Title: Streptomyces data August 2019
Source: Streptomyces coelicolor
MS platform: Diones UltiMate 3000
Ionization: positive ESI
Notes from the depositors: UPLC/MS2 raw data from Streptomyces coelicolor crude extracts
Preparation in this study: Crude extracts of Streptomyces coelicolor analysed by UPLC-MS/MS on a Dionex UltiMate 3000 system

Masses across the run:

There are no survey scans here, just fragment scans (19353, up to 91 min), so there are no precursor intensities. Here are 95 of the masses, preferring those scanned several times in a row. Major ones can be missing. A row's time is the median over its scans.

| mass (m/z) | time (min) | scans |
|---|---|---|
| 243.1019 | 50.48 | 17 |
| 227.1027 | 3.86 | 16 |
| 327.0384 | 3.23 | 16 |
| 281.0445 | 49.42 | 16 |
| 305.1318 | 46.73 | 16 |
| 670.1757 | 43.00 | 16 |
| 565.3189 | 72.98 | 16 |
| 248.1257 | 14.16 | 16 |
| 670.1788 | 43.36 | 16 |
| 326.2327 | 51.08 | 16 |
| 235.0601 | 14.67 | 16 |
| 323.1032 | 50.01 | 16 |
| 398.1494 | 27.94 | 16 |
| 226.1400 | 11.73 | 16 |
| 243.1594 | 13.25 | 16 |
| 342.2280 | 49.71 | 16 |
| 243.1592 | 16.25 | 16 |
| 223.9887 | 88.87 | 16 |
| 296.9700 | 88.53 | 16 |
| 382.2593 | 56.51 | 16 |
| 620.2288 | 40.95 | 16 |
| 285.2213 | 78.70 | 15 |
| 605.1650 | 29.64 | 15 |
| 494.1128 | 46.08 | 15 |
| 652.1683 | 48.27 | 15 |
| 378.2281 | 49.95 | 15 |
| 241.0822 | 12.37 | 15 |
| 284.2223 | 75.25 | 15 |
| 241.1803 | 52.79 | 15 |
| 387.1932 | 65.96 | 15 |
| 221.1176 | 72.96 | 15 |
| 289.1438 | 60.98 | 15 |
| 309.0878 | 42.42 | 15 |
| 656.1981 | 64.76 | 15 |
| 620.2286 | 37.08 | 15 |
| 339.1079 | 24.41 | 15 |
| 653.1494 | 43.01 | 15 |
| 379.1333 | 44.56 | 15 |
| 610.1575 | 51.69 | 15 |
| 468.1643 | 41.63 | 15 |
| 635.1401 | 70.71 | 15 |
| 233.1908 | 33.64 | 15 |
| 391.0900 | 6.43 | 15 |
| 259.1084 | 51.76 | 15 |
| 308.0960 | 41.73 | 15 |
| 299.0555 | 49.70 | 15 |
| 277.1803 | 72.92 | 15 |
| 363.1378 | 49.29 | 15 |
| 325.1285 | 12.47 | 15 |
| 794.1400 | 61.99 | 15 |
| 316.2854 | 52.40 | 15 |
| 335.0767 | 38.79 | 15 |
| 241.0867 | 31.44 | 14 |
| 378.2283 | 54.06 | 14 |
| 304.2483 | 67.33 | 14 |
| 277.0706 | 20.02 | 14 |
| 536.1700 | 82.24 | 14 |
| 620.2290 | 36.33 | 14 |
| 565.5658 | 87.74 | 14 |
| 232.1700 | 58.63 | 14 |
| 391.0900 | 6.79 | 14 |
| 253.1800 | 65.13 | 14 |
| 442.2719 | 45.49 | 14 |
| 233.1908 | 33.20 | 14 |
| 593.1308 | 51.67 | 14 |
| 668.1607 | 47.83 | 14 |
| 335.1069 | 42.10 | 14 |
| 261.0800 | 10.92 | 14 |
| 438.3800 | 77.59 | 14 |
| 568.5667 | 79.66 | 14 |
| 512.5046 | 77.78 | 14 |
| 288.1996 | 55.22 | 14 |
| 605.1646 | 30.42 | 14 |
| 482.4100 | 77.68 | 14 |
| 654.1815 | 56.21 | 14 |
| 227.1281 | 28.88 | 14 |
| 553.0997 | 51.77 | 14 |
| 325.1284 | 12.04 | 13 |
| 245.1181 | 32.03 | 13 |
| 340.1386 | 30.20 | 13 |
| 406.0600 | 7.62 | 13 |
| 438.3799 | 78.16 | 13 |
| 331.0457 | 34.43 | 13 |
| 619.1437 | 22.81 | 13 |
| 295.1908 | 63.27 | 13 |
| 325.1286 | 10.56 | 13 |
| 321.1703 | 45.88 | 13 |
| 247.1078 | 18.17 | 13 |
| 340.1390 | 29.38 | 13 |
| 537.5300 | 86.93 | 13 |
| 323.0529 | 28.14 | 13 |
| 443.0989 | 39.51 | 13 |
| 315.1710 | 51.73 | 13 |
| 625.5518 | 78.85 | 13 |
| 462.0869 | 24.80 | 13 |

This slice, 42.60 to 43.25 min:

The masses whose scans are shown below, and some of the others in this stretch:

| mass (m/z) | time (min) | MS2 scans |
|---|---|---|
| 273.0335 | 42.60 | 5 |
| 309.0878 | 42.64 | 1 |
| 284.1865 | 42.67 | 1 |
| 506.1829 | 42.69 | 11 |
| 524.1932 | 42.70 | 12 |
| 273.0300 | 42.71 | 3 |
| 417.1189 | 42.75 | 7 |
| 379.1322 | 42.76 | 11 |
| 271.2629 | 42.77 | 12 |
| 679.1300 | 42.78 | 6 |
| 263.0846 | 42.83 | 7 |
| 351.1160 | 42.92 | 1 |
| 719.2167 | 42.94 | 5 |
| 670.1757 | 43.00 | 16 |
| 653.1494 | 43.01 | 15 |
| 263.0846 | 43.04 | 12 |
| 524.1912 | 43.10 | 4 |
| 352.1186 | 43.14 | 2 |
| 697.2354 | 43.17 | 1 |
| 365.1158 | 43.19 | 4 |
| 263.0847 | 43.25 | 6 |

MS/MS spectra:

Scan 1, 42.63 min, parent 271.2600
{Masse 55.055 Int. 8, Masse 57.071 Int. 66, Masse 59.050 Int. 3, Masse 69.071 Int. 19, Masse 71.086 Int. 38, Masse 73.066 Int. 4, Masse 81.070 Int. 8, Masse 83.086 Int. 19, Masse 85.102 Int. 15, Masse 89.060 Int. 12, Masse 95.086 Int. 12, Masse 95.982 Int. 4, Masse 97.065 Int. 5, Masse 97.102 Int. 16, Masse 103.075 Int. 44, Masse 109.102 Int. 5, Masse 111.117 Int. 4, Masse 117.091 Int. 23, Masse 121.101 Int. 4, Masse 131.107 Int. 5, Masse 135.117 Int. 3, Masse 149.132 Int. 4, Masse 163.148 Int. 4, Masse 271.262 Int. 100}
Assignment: Low-mass fragments fit 71.086 C5H11+, 69.071 C5H9+.

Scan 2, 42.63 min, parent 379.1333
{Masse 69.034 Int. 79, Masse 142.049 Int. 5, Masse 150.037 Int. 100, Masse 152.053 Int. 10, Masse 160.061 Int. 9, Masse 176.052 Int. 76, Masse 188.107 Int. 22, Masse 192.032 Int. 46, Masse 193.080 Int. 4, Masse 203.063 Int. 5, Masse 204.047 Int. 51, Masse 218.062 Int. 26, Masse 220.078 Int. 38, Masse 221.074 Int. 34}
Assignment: Best ion formula, uncertain: C18H23N2O5S+. Estimated probability 0.64.
Fragment ions: 69.034: C4H5O+ | 142.049: C6H8NO3+ | 150.037: C8H8NS+ | 152.053: C8H10NS+ | 160.061: C6H10NO4+ | 176.052: C10H10NS+ | 188.107: C12H14NO+ | 192.032: C6H10NO4S+ | 193.080: C10H13N2S+ | 203.063: C11H11N2S+ | 204.047: C11H10NOS+ | 218.062: C12H12NOS+ | 220.078: C12H14NOS+ | 221.074: C11H13N2OS+

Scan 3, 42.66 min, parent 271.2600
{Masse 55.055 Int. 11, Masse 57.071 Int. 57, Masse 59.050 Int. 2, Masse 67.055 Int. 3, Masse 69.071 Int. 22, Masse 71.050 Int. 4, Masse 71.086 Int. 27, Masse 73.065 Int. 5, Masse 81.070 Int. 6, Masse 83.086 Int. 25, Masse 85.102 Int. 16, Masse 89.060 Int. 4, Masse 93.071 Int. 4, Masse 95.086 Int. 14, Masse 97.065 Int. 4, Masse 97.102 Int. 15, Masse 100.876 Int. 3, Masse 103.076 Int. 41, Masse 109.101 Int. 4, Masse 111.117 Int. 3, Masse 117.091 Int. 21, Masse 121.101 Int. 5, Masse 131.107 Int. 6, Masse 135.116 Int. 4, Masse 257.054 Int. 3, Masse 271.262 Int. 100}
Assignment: Low-mass fragments fit 71.086 C5H11+, 69.071 C5H9+, 57.071 C4H9+, 55.055 C4H7+.

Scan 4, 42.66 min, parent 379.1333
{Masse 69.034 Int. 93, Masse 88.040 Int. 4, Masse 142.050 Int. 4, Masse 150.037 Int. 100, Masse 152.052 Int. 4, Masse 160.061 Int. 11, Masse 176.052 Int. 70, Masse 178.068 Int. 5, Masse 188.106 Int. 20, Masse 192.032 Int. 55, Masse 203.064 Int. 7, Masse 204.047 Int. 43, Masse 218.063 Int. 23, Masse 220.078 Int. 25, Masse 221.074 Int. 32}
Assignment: Best ion formula, uncertain: C18H23N2O5S+. Estimated probability 0.64.
Fragment ions: 69.034: C4H5O+ | 88.040: C3H6NO2+ | 142.050: C6H8NO3+ | 150.037: C8H8NS+ | 152.052: C8H10NS+ | 160.061: C6H10NO4+ | 176.052: C10H10NS+ | 178.068: C10H12NS+ | 188.106: C12H14NO+ | 192.032: C6H10NO4S+ | 203.064: C11H11N2S+ | 204.047: C11H10NOS+ | 218.063: C12H12NOS+ | 220.078: C12H14NOS+ | 221.074: C11H13N2OS+

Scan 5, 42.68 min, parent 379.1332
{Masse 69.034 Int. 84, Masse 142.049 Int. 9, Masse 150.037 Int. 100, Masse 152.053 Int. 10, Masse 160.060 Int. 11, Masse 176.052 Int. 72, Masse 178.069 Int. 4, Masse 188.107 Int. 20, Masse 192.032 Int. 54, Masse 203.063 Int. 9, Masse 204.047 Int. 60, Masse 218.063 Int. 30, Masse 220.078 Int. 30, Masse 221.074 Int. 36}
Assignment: Best ion formula, uncertain: C18H23N2O5S+. Estimated probability 0.64.
Fragment ions: 69.034: C4H5O+ | 142.049: C6H8NO3+ | 150.037: C8H8NS+ | 152.053: C8H10NS+ | 160.060: C6H10NO4+ | 176.052: C10H10NS+ | 178.069: C10H12NS+ | 188.107: C12H14NO+ | 192.032: C6H10NO4S+ | 203.063: C11H11N2S+ | 204.047: C11H10NOS+ | 218.063: C12H12NOS+ | 220.078: C12H14NOS+ | 221.074: C11H13N2OS+

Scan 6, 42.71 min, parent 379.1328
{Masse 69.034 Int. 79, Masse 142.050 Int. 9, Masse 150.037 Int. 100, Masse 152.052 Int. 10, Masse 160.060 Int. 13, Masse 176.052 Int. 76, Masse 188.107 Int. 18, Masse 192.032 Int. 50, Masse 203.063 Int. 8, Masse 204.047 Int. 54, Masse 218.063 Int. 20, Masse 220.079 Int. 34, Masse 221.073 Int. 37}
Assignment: Best ion formula, uncertain: C18H23N2O5S+. Estimated probability 0.64.
Fragment ions: 69.034: C4H5O+ | 142.050: C6H8NO3+ | 150.037: C8H8NS+ | 152.052: C8H10NS+ | 160.060: C6H10NO4+ | 176.052: C10H10NS+ | 188.107: C12H14NO+ | 192.032: C6H10NO4S+ | 203.063: C11H11N2S+ | 204.047: C11H10NOS+ | 218.063: C12H12NOS+ | 220.079: C12H14NOS+ | 221.073: C11H13N2OS+

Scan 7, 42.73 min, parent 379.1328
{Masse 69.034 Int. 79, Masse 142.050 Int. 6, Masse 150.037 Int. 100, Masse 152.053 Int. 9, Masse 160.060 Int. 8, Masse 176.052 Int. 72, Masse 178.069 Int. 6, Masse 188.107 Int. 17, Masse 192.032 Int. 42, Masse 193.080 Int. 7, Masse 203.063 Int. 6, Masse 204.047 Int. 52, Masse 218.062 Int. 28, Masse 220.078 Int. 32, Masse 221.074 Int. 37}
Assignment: Best ion formula, uncertain: C18H23N2O5S+. Estimated probability 0.64.
Fragment ions: 69.034: C4H5O+ | 142.050: C6H8NO3+ | 150.037: C8H8NS+ | 152.053: C8H10NS+ | 160.060: C6H10NO4+ | 176.052: C10H10NS+ | 178.069: C10H12NS+ | 188.107: C12H14NO+ | 192.032: C6H10NO4S+ | 193.080: C10H13N2S+ | 203.063: C11H11N2S+ | 204.047: C11H10NOS+ | 218.062: C12H12NOS+ | 220.078: C12H14NOS+ | 221.074: C11H13N2OS+

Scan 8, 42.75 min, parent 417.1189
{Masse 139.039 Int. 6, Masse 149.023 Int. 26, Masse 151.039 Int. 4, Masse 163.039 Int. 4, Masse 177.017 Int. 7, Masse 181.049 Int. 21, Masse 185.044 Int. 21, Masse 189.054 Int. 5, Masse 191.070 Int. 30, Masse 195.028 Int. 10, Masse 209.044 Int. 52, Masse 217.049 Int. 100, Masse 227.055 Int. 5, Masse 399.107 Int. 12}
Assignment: Ion C21H21O9+, likely [M+H]+ of C21H20O9; structure open. Estimated probability 0.94.
Fragment ions: 139.039: C7H7O3+ | 149.023: C8H5O3+ | 151.039: C8H7O3+ | 163.039: C9H7O3+ | 177.017: C9H5O4+ | 181.049: C9H9O4+ | 185.044: C8H9O5+ | 189.054: C11H9O3+ | 191.070: C11H11O3+ | 195.028: C9H7O5+ | 209.044: C10H9O5+ | 217.049: C12H9O4+ | 227.055: C10H11O6+ | 399.107: C21H19O8+

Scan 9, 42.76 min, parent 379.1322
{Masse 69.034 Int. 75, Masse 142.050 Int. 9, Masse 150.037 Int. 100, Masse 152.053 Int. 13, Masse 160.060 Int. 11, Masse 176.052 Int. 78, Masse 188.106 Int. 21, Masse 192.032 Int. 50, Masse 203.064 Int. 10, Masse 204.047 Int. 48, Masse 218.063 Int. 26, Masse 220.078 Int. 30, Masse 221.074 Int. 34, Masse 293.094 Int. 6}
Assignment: Best ion formula, uncertain: C18H23N2O5S+. Estimated probability 0.64.
Fragment ions: 69.034: C4H5O+ | 142.050: C6H8NO3+ | 150.037: C8H8NS+ | 152.053: C8H10NS+ | 160.060: C6H10NO4+ | 176.052: C10H10NS+ | 188.106: C12H14NO+ | 192.032: C6H10NO4S+ | 203.064: C11H11N2S+ | 204.047: C11H10NOS+ | 218.063: C12H12NOS+ | 220.078: C12H14NOS+ | 221.074: C11H13N2OS+ | 293.094: C14H17N2O3S+

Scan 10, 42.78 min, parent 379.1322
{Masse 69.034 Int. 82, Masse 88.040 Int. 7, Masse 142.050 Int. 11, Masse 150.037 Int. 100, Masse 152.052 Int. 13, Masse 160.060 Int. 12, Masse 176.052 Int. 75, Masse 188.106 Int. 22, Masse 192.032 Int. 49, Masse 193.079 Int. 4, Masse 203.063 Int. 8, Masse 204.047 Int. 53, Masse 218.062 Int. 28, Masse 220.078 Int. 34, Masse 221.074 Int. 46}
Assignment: Best ion formula, uncertain: C18H23N2O5S+. Estimated probability 0.64.
Fragment ions: 69.034: C4H5O+ | 88.040: C3H6NO2+ | 142.050: C6H8NO3+ | 150.037: C8H8NS+ | 152.052: C8H10NS+ | 160.060: C6H10NO4+ | 176.052: C10H10NS+ | 188.106: C12H14NO+ | 192.032: C6H10NO4S+ | 193.079: C10H13N2S+ | 203.063: C11H11N2S+ | 204.047: C11H10NOS+ | 218.062: C12H12NOS+ | 220.078: C12H14NOS+ | 221.074: C11H13N2OS+

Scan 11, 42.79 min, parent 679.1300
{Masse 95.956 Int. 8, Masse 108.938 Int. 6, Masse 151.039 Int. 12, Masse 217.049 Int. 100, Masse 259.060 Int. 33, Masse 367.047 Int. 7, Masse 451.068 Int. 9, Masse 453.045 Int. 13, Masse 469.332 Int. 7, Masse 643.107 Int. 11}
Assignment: Formula candidates: C31H28NaO16+, score 0.08. Neutral losses: 2 H2O to 643.107.

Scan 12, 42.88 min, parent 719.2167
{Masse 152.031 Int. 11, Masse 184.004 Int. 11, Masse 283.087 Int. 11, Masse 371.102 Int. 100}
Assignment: Best ion formula, uncertain: C34H40N4NaO8S2+. Estimated probability 0.70.

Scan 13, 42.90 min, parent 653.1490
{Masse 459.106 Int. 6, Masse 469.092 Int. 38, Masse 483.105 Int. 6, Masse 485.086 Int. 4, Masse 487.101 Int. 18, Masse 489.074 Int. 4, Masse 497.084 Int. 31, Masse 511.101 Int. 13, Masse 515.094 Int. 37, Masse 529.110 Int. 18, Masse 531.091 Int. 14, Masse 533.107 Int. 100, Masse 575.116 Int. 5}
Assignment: Ion C32H29O15+, likely [M+H]+ of C32H28O15; structure open. Estimated probability 0.95.
Candidates for C32H28O15 [M+H]+, with the chance of each: CC(=O)OC12CC(C(=O)c3c1cc1c(c3O)C(C)OC(CC(=O)O)C1)c1c(O)c3c(c(O)c12)C(O)=C(CC(O)CC(=O)O)C(=O)C3=O (24%) | none of these (76%)
Fragment ions: 459.106: C26H19O8+ | 469.092: C27H17O8+ | 483.105: C28H19O8+ | 485.086: C27H17O9+ | 487.101: C27H19O9+ | 511.101: C29H19O9+ | 515.094: C28H19O10+ | 529.110: C29H21O10+ | 531.091: C28H19O11+ | 533.107: C28H21O11+ | 575.116: C30H23O12+

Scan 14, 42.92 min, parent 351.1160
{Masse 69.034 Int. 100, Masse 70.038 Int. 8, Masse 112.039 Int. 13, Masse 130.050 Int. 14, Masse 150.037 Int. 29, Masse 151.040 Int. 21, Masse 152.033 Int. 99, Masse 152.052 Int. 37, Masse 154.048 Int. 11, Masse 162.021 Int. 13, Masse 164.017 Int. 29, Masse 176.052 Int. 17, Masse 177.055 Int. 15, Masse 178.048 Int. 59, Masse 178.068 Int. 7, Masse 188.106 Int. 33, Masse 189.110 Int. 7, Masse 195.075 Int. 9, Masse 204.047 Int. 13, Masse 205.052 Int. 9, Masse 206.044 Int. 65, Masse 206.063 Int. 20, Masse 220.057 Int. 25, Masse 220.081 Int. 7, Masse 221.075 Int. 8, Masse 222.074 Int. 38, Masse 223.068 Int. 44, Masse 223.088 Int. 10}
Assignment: Neutral losses: C5H7NO3 to 222.074. Low-mass fragments fit 130.050 C5H8NO3+, 112.039 C5H6NO2+, 69.034 C4H5O+.

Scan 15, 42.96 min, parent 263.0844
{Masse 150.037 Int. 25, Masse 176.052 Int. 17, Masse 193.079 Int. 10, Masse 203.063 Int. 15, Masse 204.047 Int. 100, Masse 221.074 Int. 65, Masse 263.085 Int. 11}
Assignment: Best ion formula, uncertain: C13H15N2O2S+. Estimated probability 0.78.
Fragment ions: 150.037: C8H8NS+ | 176.052: C10H10NS+ | 193.079: C10H13N2S+ | 203.063: C11H11N2S+ | 204.047: C11H10NOS+ | 221.074: C11H13N2OS+ | 263.085: C13H15N2O2S+ (precursor)

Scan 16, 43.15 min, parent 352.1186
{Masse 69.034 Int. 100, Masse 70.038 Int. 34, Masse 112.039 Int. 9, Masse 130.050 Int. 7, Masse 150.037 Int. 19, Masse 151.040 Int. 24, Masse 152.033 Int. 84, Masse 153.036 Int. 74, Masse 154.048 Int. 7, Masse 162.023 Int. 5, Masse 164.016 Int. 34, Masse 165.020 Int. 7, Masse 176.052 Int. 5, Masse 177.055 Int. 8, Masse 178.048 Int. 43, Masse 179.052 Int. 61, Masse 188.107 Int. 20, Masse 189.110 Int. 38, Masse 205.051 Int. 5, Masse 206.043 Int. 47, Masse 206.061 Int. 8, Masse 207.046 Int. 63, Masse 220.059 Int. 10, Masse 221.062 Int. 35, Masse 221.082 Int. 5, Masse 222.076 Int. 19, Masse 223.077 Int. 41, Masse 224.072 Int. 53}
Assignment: Neutral losses: C5H7NO3 to 223.077. Low-mass fragments fit 130.050 C5H8NO3+, 112.039 C5H6NO2+, 69.034 C4H5O+.

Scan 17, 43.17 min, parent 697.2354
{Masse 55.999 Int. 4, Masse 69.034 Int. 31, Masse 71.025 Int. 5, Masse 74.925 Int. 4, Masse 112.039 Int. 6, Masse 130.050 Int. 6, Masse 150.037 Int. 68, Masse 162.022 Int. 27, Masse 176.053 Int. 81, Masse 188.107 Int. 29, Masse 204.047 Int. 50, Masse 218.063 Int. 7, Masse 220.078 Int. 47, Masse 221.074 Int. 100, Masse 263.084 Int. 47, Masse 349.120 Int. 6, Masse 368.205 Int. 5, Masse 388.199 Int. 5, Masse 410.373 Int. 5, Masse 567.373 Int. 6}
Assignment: Best ion formula, uncertain: C34H41N4O8S2+. Another ion of the same compound would help confirm this. Estimated probability 0.69.
Fragment ions: 69.034: C4H5O+ | 71.025: C2H3N2O+ | 112.039: C5H6NO2+ | 130.050: C5H8NO3+ | 150.037: C8H8NS+ | 162.022: C5H8NO3S+ | 176.053: C10H10NS+ | 188.107: C12H14NO+ | 218.063: C12H12NOS+ | 220.078: C12H14NOS+ | 221.074: C11H13N2OS+

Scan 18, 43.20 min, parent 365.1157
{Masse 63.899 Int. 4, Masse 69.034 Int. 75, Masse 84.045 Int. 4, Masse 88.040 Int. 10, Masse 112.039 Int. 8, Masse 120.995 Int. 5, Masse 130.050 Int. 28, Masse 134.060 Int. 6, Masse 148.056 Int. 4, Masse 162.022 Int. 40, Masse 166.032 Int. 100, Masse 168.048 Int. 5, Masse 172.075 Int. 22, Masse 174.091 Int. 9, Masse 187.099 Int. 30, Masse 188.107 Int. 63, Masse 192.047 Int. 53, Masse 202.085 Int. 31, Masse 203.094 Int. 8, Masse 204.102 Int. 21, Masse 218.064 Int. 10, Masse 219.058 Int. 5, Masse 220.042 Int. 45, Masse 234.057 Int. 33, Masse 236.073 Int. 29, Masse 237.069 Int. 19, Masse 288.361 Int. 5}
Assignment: Best ion formula, uncertain: C17H21N2O5S+. Estimated probability 0.69. Likely class: Carboxylic acids and derivatives.
Fragment ions: 69.034: C4H5O+ | 84.045: C4H6NO+ | 88.040: C3H6NO2+ | 112.039: C5H6NO2+ | 120.995: C3H5O3S+ | 130.050: C5H8NO3+ | 134.060: C8H8NO+ | 162.022: C5H8NO3S+ | 166.032: C8H8NOS+ | 168.048: C8H10NOS+ | 172.075: C11H10NO+ | 174.091: C11H12NO+ | 187.099: C12H13NO+• | 188.107: C12H14NO+ | 192.047: C10H10NOS+ | 202.085: C12H12NO2+ | 204.102: C12H14NO2+ | 218.064: C12H12NOS+ | 219.058: C11H11N2OS+ | 220.042: C11H10NO2S+ | 234.057: C12H12NO2S+ | 236.073: C12H14NO2S+ | 237.069: C11H13N2O2S+

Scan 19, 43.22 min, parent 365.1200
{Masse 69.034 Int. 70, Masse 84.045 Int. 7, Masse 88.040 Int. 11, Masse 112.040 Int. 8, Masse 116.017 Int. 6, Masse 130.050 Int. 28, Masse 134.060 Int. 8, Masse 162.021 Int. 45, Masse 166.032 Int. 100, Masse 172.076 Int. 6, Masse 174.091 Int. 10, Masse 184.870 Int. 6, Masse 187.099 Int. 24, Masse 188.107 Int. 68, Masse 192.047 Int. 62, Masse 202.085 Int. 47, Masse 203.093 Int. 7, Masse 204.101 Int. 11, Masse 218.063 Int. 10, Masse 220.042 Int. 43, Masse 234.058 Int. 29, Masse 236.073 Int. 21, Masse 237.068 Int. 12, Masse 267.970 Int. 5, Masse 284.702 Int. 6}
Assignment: Formula candidates: C14H25N2O5S2+, score 0.10. Low-mass fragments fit 130.050 C5H8NO3+, 112.040 C5H6NO2+, 88.040 C3H6NO2+, 84.045 C4H6NO+, 69.034 C4H5O+.

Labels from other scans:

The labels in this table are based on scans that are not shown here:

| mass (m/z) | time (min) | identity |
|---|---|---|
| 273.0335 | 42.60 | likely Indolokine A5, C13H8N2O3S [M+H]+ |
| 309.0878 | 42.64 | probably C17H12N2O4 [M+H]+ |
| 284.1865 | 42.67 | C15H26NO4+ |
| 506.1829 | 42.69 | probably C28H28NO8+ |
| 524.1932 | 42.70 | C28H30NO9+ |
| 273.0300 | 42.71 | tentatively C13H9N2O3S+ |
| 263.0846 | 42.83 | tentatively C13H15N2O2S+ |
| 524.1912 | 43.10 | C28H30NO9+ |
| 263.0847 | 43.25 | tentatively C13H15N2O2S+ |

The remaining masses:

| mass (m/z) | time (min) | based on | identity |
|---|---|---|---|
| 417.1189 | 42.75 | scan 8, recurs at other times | probably C21H20O9 [M+H]+ (perhaps background, or a peak's tail) |
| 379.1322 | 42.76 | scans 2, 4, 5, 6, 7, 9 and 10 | tentatively C18H23N2O5S+ |
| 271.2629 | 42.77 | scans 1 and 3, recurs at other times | unknown (perhaps background, or a peak's tail) |
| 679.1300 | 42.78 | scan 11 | unknown |
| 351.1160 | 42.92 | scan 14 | unknown |
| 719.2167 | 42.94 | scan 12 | tentatively C34H40N4NaO8S2+ |
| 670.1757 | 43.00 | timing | probably [M+NH4]+ of the molecule that gives 653.1494 (C32H28O15) |
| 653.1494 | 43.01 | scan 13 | probably C32H28O15 [M+H]+ |
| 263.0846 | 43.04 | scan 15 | tentatively C13H15N2O2S+ |
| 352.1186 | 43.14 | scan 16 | unknown |
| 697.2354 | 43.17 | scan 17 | tentatively C34H41N4O8S2+ |
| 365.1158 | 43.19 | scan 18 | tentatively C17H21N2O5S+ |

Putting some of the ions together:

- At 43.01 min, 2 masses probably come from one molecule, C32H28O15: 653.1494 [M+H]+ and 670.1757 [M+NH4]+.